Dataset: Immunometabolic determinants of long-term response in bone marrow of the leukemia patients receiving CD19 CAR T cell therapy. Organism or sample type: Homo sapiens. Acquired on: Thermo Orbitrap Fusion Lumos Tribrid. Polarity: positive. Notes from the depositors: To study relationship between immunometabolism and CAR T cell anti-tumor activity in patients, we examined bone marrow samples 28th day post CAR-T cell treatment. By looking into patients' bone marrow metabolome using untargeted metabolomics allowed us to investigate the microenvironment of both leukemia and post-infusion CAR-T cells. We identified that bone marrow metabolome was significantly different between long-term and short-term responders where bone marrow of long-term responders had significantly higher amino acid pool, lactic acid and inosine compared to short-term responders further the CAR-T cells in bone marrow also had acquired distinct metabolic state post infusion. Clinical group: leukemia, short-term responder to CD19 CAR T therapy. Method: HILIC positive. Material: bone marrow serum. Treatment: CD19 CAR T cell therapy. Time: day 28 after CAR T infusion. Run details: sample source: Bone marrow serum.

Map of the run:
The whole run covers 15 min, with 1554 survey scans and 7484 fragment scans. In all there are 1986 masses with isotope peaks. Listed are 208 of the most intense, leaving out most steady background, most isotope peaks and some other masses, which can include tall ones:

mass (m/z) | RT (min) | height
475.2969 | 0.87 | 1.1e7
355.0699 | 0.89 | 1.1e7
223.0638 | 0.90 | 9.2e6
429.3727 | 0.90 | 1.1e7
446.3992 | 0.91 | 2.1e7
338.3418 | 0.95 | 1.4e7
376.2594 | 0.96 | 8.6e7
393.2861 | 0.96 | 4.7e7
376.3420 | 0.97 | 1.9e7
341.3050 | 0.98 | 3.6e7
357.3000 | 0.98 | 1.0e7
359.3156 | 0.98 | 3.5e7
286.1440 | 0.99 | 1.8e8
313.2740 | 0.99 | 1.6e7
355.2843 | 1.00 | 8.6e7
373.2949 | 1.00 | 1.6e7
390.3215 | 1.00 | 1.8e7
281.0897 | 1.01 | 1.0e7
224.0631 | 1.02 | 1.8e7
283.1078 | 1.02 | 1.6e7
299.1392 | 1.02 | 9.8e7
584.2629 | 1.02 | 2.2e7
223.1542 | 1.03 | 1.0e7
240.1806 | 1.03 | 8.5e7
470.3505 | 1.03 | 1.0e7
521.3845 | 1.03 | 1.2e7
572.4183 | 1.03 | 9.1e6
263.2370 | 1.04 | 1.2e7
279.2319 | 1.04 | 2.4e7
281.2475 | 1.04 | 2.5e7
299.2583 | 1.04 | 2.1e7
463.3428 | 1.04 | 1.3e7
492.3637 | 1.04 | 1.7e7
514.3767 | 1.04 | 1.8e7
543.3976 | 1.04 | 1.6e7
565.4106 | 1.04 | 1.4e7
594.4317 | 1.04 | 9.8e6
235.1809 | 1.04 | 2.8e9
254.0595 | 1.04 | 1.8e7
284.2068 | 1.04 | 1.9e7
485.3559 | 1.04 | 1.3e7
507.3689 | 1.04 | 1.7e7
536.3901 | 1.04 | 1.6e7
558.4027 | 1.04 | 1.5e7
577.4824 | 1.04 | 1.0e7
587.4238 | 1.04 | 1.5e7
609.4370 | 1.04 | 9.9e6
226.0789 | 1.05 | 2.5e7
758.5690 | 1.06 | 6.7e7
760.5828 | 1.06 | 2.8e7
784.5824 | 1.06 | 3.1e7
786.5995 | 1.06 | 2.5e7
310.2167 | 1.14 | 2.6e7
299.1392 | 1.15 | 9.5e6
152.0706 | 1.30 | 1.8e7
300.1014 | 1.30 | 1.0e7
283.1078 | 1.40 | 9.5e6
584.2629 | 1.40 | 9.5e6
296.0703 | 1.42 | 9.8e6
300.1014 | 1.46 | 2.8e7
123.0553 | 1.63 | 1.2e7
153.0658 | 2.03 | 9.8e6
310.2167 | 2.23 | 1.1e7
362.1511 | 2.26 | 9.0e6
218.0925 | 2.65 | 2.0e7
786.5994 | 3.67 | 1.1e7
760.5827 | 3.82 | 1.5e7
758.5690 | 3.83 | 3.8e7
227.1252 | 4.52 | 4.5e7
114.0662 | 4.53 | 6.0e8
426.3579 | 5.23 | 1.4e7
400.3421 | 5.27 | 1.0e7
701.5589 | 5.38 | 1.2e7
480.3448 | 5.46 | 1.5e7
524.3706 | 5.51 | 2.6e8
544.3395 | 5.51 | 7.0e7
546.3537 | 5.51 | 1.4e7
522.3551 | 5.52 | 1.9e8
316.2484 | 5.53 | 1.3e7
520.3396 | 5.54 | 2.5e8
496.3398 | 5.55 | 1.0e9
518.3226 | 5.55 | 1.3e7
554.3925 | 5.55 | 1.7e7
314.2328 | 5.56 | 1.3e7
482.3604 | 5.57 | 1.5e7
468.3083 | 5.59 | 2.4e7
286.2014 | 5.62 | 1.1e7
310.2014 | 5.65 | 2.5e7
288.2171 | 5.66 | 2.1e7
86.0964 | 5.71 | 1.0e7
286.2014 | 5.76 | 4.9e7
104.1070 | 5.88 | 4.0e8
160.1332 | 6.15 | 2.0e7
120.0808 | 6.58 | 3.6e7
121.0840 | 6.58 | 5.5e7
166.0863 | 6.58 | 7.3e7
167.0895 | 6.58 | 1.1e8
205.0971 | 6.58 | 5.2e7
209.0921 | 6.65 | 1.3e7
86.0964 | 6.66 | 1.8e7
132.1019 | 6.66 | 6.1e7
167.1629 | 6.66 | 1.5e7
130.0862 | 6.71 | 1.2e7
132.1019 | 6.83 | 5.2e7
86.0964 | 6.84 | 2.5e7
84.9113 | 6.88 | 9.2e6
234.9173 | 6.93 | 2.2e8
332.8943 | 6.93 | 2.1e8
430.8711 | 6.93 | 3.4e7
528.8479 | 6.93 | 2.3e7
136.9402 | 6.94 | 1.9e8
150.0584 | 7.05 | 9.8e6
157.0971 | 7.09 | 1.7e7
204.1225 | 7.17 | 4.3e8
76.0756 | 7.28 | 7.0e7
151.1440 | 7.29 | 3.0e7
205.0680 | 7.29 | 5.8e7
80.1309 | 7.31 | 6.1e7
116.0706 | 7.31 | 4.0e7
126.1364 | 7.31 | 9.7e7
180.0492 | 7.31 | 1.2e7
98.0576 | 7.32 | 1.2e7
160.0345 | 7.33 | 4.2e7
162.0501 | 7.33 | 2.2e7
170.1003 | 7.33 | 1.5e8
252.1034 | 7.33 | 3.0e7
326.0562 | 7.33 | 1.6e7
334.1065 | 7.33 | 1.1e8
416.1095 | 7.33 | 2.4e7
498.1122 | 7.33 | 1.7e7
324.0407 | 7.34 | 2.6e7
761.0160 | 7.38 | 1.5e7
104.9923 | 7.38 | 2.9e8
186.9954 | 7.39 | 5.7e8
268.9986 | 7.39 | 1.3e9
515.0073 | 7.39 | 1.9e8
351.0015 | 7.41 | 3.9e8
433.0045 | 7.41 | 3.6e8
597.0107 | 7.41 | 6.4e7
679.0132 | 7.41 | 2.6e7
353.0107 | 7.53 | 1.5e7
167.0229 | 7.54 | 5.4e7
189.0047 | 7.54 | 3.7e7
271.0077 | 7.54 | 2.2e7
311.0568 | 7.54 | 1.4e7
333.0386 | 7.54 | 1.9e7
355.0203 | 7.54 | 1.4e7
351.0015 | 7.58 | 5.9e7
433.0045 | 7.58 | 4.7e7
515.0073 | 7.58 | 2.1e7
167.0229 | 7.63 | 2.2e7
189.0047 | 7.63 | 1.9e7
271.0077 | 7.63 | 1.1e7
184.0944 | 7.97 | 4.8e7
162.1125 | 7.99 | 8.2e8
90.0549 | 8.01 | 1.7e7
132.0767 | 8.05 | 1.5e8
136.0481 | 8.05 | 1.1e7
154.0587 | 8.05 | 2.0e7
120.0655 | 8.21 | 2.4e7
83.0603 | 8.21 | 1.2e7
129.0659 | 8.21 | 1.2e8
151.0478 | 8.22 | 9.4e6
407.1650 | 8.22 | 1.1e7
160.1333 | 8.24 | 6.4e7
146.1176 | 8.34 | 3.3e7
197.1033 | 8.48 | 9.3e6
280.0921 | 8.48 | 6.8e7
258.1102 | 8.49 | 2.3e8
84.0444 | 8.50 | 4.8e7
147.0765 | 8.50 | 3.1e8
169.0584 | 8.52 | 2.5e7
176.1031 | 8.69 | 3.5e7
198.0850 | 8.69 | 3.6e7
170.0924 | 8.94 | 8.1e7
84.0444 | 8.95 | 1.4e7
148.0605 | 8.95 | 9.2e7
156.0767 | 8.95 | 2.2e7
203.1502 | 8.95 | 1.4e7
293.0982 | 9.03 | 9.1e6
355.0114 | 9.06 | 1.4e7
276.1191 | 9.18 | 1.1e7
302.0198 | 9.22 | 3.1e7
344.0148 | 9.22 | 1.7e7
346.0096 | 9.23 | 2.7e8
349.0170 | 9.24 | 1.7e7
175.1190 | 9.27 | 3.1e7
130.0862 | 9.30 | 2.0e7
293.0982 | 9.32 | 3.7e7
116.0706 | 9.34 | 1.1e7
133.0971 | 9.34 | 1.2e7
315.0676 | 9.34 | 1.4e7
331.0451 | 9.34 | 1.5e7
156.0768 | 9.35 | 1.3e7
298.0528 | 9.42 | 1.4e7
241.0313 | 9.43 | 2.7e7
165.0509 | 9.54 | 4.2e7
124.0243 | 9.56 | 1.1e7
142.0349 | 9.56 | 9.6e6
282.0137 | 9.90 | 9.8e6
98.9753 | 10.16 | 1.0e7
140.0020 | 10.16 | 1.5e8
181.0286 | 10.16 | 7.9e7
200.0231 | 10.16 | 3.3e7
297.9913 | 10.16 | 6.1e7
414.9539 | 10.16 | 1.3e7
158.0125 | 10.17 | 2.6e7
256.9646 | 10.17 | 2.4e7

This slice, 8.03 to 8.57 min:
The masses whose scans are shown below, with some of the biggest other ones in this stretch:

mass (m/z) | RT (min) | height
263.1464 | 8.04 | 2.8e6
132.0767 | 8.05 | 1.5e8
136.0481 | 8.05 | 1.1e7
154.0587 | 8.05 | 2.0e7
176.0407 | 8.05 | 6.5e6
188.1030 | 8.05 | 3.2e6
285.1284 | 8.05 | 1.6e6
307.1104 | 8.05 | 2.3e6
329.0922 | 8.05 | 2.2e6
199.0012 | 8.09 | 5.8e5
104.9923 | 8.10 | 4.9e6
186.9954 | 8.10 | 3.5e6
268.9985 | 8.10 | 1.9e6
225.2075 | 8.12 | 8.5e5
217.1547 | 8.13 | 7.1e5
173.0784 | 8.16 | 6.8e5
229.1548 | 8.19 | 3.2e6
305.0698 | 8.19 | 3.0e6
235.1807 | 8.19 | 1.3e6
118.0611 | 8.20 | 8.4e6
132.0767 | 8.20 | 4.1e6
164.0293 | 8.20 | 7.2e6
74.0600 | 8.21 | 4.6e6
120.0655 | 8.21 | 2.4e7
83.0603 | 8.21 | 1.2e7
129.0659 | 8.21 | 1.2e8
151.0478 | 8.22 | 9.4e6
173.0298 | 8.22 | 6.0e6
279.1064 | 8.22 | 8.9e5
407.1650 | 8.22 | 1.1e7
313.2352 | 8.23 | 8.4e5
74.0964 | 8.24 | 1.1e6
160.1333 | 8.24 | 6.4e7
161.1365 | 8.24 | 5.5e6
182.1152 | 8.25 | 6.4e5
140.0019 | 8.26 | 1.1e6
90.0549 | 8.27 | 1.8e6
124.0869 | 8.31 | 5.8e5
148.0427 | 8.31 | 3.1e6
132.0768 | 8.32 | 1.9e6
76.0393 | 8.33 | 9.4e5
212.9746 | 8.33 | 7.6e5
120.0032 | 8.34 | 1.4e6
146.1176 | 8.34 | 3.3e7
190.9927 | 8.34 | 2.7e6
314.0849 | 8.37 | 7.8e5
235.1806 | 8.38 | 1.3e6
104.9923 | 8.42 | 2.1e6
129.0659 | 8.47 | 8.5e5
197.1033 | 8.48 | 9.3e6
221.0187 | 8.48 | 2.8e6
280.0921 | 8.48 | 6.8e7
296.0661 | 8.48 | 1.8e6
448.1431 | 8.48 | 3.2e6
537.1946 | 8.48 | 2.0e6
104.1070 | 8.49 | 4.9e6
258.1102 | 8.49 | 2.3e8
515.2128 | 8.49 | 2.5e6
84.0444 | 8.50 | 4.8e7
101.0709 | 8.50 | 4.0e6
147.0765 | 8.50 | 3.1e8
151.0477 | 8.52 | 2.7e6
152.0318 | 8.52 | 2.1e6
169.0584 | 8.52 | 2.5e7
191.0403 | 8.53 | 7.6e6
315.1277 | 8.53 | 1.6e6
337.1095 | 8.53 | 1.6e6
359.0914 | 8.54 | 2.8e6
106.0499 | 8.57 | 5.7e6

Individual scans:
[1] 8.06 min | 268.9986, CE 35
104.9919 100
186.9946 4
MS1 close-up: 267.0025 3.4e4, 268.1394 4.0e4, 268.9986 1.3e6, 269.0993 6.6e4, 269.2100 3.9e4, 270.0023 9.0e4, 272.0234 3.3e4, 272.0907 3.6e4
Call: Reads as salt cluster ion (C6H9O6Na4+). A better scan would help confirm this. Estimated probability 0.95.

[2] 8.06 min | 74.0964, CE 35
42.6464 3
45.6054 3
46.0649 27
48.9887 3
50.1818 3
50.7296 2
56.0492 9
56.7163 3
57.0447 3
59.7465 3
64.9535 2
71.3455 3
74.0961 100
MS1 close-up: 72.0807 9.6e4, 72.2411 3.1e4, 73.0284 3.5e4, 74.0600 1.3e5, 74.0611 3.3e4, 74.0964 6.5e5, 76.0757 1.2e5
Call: Ion formula C4H12N+; adduct and structure open. Estimated probability 1.00.
Peak formulas, by exact mass: 46.0649 = C2H8N+ loss of C2H4; 74.0961 = C4H12N+ (precursor)

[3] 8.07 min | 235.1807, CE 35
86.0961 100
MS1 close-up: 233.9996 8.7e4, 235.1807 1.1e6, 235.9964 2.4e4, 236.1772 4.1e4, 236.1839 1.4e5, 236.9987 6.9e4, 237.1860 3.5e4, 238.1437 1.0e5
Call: C14H23N2O+; most likely C14H22N2O as [M+H]+. No structure assigned. Estimated probability 0.99.
Peak formulas, by exact mass: 86.0961 = C5H12N+ loss of C9H11NO

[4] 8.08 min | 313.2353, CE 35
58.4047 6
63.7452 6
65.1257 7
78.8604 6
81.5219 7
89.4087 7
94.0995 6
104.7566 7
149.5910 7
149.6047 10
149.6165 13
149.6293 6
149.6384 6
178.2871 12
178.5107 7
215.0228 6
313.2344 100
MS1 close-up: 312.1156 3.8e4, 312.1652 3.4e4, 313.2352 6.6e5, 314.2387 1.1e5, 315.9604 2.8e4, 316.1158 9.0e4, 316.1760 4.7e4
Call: Ion formula C16H34NaO4+; adduct and structure open. This ion alone may not settle the call.

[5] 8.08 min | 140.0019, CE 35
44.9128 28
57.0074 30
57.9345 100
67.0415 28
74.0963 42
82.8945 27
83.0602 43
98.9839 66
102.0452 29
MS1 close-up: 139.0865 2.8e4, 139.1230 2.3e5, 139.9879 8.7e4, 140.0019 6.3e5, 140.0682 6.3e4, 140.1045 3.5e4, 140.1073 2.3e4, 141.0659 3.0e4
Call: Reads as inorganic or metal-containing ion. A better scan would help confirm this. Estimated probability 0.78.

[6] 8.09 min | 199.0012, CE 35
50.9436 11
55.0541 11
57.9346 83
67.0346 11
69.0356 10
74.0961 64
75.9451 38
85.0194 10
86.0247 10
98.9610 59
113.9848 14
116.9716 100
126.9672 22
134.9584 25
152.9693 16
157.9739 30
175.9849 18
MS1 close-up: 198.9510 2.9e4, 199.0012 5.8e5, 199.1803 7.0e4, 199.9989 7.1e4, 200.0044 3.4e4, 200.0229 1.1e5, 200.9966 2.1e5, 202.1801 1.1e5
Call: Reads as inorganic or metal-containing ion. Estimated probability 0.80.

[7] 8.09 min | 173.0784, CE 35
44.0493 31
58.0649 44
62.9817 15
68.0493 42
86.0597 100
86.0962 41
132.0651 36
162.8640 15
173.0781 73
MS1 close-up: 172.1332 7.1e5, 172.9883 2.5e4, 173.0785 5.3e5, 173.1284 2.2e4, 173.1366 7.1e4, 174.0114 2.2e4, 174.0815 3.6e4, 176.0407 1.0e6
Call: Fragments with one fitting formula: 132.0651 C5H10NO3+, 68.0493 C4H6N+, 44.0493 C2H6N+.

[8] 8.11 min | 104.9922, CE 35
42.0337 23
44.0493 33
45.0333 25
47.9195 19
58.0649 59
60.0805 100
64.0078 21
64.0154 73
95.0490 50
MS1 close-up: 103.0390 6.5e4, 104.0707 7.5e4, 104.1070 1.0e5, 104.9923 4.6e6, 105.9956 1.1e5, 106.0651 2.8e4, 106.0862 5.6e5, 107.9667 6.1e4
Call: Unknown.

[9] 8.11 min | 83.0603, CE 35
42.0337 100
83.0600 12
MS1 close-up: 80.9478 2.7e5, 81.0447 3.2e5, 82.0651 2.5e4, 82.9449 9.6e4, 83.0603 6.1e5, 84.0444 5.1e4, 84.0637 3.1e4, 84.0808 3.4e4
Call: Ion formula C4H7N2+; adduct and structure open. Estimated probability 0.99.
Peak formulas, by exact mass: 42.0337 = C2H4N+ loss of C2H3N; 83.0600 = C4H7N2+ (precursor)

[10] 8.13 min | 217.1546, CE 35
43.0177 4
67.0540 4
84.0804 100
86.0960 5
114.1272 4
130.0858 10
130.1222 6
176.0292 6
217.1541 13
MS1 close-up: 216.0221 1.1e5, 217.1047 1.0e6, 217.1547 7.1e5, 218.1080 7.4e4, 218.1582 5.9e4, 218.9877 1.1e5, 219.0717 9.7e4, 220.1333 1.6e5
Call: Tentatively N2-acetyl,N6,N6-dimethyllysine, CC(=O)NC(CCCCN(C)C)C(=O)O (C10H20N2O3, [M+H]+). Estimated probability 0.68. The spectrum may be mixed.
Peak formulas, by exact mass: 43.0177 = C2H3O+ loss of C8H18N2O2; 67.0540 = C5H7+ loss of C5H14N2O3; 84.0804 = C5H10N+ loss of C5H11NO3; 86.0960 = C5H12N+ loss of C5H9NO3; 114.1272 = C7H16N+ loss of C3H5NO3; 130.0858 = C6H12NO2+ loss of C4H9NO; 130.1222 = C7H16NO+ loss of C3H5NO2; 217.1541 = C10H21N2O3+ (precursor)
Candidates for C10H20N2O3 [M+H]+, with the chance of each: N2-acetyl,N6,N6-dimethyllysine, CC(=O)NC(CCCCN(C)C)C(=O)O (0.68); something else (0.32)

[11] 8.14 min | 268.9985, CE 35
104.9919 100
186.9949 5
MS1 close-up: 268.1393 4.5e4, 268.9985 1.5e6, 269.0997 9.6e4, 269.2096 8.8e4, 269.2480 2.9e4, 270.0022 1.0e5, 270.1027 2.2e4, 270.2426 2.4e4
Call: Reads as salt cluster ion (C6H9O6Na4+). Estimated probability 0.97.

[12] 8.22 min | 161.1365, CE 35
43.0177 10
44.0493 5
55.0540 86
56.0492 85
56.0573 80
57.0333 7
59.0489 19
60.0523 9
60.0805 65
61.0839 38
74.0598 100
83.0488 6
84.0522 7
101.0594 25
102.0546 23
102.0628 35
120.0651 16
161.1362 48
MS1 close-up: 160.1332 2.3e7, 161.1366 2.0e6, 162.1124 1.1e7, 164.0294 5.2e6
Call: Ion formula C8H18NO2+; adduct and structure open. What was isolated is the M+1 isotope of that ion. Estimated probability 0.98.

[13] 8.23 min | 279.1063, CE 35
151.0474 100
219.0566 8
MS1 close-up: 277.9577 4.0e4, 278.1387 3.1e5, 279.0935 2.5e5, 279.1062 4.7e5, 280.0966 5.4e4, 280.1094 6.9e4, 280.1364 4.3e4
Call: Tentative composition C10H16N4NaO4+. Estimated probability 0.50.
Peak formulas, by exact mass: 151.0474 = C5H8N2NaO2+ loss of C5H8N2O2

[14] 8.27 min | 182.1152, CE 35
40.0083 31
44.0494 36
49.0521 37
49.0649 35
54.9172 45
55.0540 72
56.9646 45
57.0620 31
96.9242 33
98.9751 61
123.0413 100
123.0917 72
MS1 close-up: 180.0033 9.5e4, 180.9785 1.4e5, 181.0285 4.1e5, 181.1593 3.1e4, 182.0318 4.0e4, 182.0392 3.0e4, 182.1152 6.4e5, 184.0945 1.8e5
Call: Ion formula C8H17NNaO2+; adduct and structure open. This ion alone may not settle the call. Much of the strong signal is not assigned to this ion.

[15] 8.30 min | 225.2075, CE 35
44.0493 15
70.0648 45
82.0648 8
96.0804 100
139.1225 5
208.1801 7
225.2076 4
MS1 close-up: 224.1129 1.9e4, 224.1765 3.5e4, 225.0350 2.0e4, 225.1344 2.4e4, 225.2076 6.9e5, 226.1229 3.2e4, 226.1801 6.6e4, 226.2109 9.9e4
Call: C12H25N4+; most likely C12H24N4 as [M+H]+. No structure assigned. Estimated probability 0.91.
Peak formulas, by exact mass: 44.0493 = C2H6N+ loss of C10H19N3; 70.0648 = C4H8N+ loss of C8H17N3; 82.0648 = C5H8N+ loss of C7H17N3; 96.0804 = C6H10N+ loss of C6H15N3; 139.1225 = C8H15N2+ loss of C4H10N2; 208.1801 = C12H22N3+ loss of NH3; 225.2076 = C12H25N4+ (precursor)
Candidates for C12H24N4 [M+H]+, with the chance of each: CC1CC2NC(C)NC3NC(C)CC(N1)C23 (0.16); 5,12-dimethyl-1,4,8,11-tetrazacyclotetradeca-4,11-diene, CC1=NCCNCCC(C)=NCCNCC1 (0.08); CC1CC2NC(C)CC3NC(C)CC(N1)N32 (0.07); something else (0.69)

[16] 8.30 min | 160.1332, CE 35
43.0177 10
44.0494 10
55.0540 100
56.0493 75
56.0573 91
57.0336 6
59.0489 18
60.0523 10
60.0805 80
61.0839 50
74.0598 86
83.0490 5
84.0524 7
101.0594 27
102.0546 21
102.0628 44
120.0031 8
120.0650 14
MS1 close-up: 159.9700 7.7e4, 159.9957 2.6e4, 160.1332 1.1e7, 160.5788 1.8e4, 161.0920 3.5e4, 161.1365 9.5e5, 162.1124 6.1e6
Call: Ion formula C8H18NO2+; adduct and structure open. Estimated probability 1.00.
Peak formulas, by exact mass: 43.0177 = C2H3O+ loss of C6H15NO; 44.0494 = C2H6N+ loss of C6H12O2; 55.0540 = C4H7+ loss of C4H11NO2; 56.0493 = C3H6N+ loss of C5H12O2; 57.0336 = C3H5O+ loss of C5H13NO; 59.0489 = C3H7O+ loss of C5H11NO; 60.0805 = C3H10N+ loss of C5H8O2; 74.0598 = C3H8NO+ loss of C5H10O; 83.0490 = C5H7O+; 101.0594 = C5H9O2+ loss of C3H9N; 102.0546 = C4H8NO2+ loss of C4H10

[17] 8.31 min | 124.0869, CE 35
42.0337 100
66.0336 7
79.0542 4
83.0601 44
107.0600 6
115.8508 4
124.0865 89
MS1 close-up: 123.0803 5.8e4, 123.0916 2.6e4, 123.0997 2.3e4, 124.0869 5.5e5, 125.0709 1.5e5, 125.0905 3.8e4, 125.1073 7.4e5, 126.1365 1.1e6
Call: Ion formula C6H10N3+; adduct and structure open. Estimated probability 0.98.
Peak formulas, by exact mass: 42.0337 = C2H4N+ loss of C4H6N2; 66.0336 = C4H4N+ loss of C2H6N2; 83.0601 = C4H7N2+ loss of C2H3N; 107.0600 = C6H7N2+ loss of NH3; 124.0865 = C6H10N3+ (precursor)

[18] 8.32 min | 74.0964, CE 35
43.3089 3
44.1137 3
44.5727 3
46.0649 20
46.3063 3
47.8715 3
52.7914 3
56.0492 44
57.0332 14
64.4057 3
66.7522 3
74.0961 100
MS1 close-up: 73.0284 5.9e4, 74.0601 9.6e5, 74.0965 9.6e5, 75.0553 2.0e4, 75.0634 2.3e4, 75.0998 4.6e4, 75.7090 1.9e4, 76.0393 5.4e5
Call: Ion formula C4H12N+; adduct and structure open. A better scan would help confirm this. The spectrum may be mixed.

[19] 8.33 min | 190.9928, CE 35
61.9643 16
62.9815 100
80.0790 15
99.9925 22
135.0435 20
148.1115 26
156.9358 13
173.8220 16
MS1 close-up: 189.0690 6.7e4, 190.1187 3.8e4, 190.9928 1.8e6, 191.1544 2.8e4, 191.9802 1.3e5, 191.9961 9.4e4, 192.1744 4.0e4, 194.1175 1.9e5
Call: Reads as inorganic or metal-containing ion. A better scan would help confirm this. Estimated probability 0.78.

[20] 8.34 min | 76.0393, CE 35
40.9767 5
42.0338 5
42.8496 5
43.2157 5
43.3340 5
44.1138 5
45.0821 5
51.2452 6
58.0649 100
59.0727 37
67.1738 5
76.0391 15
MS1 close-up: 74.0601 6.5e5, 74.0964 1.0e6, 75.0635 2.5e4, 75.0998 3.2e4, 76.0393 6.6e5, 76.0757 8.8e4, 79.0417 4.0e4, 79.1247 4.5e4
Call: Ion formula C2H6NO2+; adduct and structure open. A better scan would help confirm this. Much of the strong signal is not assigned to this ion.

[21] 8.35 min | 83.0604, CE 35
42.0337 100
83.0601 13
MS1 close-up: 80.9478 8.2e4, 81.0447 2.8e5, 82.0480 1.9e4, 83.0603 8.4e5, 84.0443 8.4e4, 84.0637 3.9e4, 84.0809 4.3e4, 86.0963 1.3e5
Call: Ion formula C4H7N2+; adduct and structure open. Estimated probability 0.99.
Peak formulas, by exact mass: 42.0337 = C2H4N+ loss of C2H3N; 83.0601 = C4H7N2+ (precursor)

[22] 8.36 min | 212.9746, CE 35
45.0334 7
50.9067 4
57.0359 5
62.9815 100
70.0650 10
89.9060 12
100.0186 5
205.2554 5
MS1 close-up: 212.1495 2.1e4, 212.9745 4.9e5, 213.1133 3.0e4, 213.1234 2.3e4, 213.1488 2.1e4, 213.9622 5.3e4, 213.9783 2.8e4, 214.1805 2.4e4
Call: No annotation.

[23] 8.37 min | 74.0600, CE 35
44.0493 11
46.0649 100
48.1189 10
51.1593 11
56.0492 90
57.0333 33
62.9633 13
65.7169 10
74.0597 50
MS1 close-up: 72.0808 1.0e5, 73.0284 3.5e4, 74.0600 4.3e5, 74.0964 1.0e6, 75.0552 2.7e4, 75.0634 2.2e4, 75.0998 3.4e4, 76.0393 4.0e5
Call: C3H8NO+; most likely C3H7NO as [M+H]+. No structure assigned. Estimated probability 0.85. The spectrum may be mixed.
Peak formulas, by exact mass: 44.0493 = C2H6N+ loss of CH2O; 46.0649 = C2H8N+ loss of CO; 56.0492 = C3H6N+ loss of H2O; 57.0333 = C3H5O+ loss of NH3; 74.0597 = C3H8NO+ (precursor)
Candidates for C3H7NO [M+H]+, with the chance of each: Aminoacetone, CC(=O)CN (0.14); Propanamide, CCC(N)=O (0.09); 2-aminoprop-2-en-1-ol, C=C(N)CO (0.03); something else (0.74)

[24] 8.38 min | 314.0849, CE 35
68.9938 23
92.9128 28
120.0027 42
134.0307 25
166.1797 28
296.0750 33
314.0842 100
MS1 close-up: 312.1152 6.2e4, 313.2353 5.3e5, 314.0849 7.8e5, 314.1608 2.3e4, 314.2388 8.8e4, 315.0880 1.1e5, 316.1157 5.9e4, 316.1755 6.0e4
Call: Tentative composition C11H17NNaO8+. A better scan would help confirm this.

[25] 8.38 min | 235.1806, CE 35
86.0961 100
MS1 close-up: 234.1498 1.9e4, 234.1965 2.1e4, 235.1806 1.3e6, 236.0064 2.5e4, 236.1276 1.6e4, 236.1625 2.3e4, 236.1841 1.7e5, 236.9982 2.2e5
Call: C14H23N2O+; most likely C14H22N2O as [M+H]+. No structure assigned. Estimated probability 0.99.
Peak formulas, by exact mass: 86.0961 = C5H12N+ loss of C9H11NO

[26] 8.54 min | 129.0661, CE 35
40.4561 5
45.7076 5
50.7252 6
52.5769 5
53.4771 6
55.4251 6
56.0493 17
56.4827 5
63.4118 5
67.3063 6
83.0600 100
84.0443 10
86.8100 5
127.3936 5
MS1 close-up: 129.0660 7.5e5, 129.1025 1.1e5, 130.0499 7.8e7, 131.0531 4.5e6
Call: Ion formula C5H9N2O2+; adduct and structure open. Estimated probability 1.00.
Peak formulas, by exact mass: 56.0493 = C3H6N+ loss of C2H3NO2; 83.0600 = C4H7N2+ loss of CH2O2; 84.0443 = C4H6NO+ loss of CH3NO

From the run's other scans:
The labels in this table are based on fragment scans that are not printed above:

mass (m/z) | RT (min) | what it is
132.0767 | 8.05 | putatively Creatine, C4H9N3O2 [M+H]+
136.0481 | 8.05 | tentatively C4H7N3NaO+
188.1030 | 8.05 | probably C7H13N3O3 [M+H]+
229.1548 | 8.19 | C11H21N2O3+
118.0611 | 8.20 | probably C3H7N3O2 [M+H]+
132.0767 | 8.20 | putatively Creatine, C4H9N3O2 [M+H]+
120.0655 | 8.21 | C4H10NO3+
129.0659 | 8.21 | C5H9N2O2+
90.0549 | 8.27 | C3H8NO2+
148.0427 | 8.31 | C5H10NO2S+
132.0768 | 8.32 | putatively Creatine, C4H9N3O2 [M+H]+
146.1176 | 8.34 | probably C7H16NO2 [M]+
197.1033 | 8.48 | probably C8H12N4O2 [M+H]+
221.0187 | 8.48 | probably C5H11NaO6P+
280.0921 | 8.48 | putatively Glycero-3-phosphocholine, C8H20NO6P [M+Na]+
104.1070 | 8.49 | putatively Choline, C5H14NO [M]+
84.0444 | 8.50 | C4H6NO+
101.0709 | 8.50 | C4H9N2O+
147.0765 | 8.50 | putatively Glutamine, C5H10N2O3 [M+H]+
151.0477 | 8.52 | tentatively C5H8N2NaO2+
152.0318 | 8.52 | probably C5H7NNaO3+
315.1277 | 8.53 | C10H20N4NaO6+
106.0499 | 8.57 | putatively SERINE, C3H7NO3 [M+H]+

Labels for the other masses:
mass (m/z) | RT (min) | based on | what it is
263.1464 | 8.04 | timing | probably [2M+H]+ of the molecule that gives 132.0767 (putatively Creatine)
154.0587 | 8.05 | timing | probably [M+Na]+ of the molecule that gives 132.0767 (putatively Creatine)
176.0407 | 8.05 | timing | probably [M+2Na-H]+ of the molecule that gives 132.0767 (putatively Creatine)
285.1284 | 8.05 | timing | probably [2M+Na]+ of the molecule that gives 132.0767 (putatively Creatine)
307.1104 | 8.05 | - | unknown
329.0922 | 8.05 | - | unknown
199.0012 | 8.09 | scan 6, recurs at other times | probably an inorganic or metal-containing ion (perhaps background, or a peak's tail)
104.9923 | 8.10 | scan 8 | unknown
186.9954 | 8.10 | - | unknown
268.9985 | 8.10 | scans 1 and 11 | probably a salt cluster ion
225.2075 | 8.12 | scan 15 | probably C12H24N4 [M+H]+
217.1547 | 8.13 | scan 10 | tentatively N2-acetyl,N6,N6-dimethyllysine, C10H20N2O3 [M+H]+ (the spectrum may be mixed)
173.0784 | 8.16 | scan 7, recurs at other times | unknown (perhaps background, or a peak's tail)
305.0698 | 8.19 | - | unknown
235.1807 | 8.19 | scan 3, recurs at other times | probably C14H22N2O [M+H]+ (perhaps background, or a peak's tail)
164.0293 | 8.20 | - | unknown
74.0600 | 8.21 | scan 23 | probably C3H7NO [M+H]+ (the spectrum may be mixed)
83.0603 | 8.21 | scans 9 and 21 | C4H7N2+
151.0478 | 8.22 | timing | probably [M+Na]+ of the molecule that gives 129.0659 (C5H8N2O2)
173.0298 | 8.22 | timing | probably [M+2Na-H]+ of the molecule that gives 129.0659 (C5H8N2O2)
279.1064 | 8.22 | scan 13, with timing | probably [2M+Na]+ of the molecule that gives 129.0659 (C5H8N2O2)
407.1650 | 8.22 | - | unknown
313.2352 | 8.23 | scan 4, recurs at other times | probably C16H34NaO4+ (perhaps background, or a peak's tail)
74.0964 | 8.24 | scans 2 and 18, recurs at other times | C4H12N+ (perhaps background, or a peak's tail)
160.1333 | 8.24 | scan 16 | C8H18NO2+
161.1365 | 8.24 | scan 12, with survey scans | probably an isotope peak of 160.1333
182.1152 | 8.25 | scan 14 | probably C8H17NNaO2+ (the spectrum may be mixed)
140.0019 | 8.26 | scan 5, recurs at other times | probably an inorganic or metal-containing ion (perhaps background, or a peak's tail)
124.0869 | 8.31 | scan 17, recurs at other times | C6H10N3+ (perhaps background, or a peak's tail)
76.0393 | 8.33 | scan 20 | probably C2H6NO2+ (the spectrum may be mixed)
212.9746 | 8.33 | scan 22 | unknown
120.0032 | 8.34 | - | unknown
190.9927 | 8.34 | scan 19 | probably an inorganic or metal-containing ion
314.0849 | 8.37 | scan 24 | tentatively C11H17NNaO8+
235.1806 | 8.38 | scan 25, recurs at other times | probably C14H22N2O [M+H]+ (perhaps background, or a peak's tail)
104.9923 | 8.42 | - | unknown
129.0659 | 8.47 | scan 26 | C5H9N2O2+
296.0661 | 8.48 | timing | probably [M+K]+ of the molecule that gives 280.0921 (putatively Glycero-3-phosphocholine)
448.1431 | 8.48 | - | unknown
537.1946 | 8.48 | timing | probably [2M+Na]+ of the molecule that gives 280.0921 (putatively Glycero-3-phosphocholine)
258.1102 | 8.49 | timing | probably [M+H]+ of the molecule that gives 280.0921 (putatively Glycero-3-phosphocholine)
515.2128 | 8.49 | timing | probably [2M+H]+ of the molecule that gives 280.0921 (putatively Glycero-3-phosphocholine)
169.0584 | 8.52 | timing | probably [M+Na]+ of the molecule that gives 147.0765 (putatively Glutamine)
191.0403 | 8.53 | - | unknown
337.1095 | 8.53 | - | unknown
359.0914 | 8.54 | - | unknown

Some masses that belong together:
- At 8.05 min, 5 masses probably come from one molecule, putatively Creatine (C4H9N3O2): 132.0767 [M+H]+, 154.0587 [M+Na]+, 176.0407 [M+2Na-H]+, 263.1464 [2M+H]+ and 285.1284 [2M+Na]+.
- At 8.21 min, 4 masses probably come from one molecule, C5H8N2O2: 129.0659 [M+H]+, 151.0478 [M+Na]+, 173.0298 [M+2Na-H]+ and 279.1064 [2M+Na]+.
- At 8.48 min, 5 masses probably come from one molecule, putatively Glycero-3-phosphocholine (C8H20NO6P): 280.0921 [M+Na]+, 258.1102 [M+H]+, 296.0661 [M+K]+, 515.2128 [2M+H]+ and 537.1946 [2M+Na]+.
- At 8.50 min, 2 masses probably come from one molecule, putatively Glutamine (C5H10N2O3): 147.0765 [M+H]+ and 169.0584 [M+Na]+.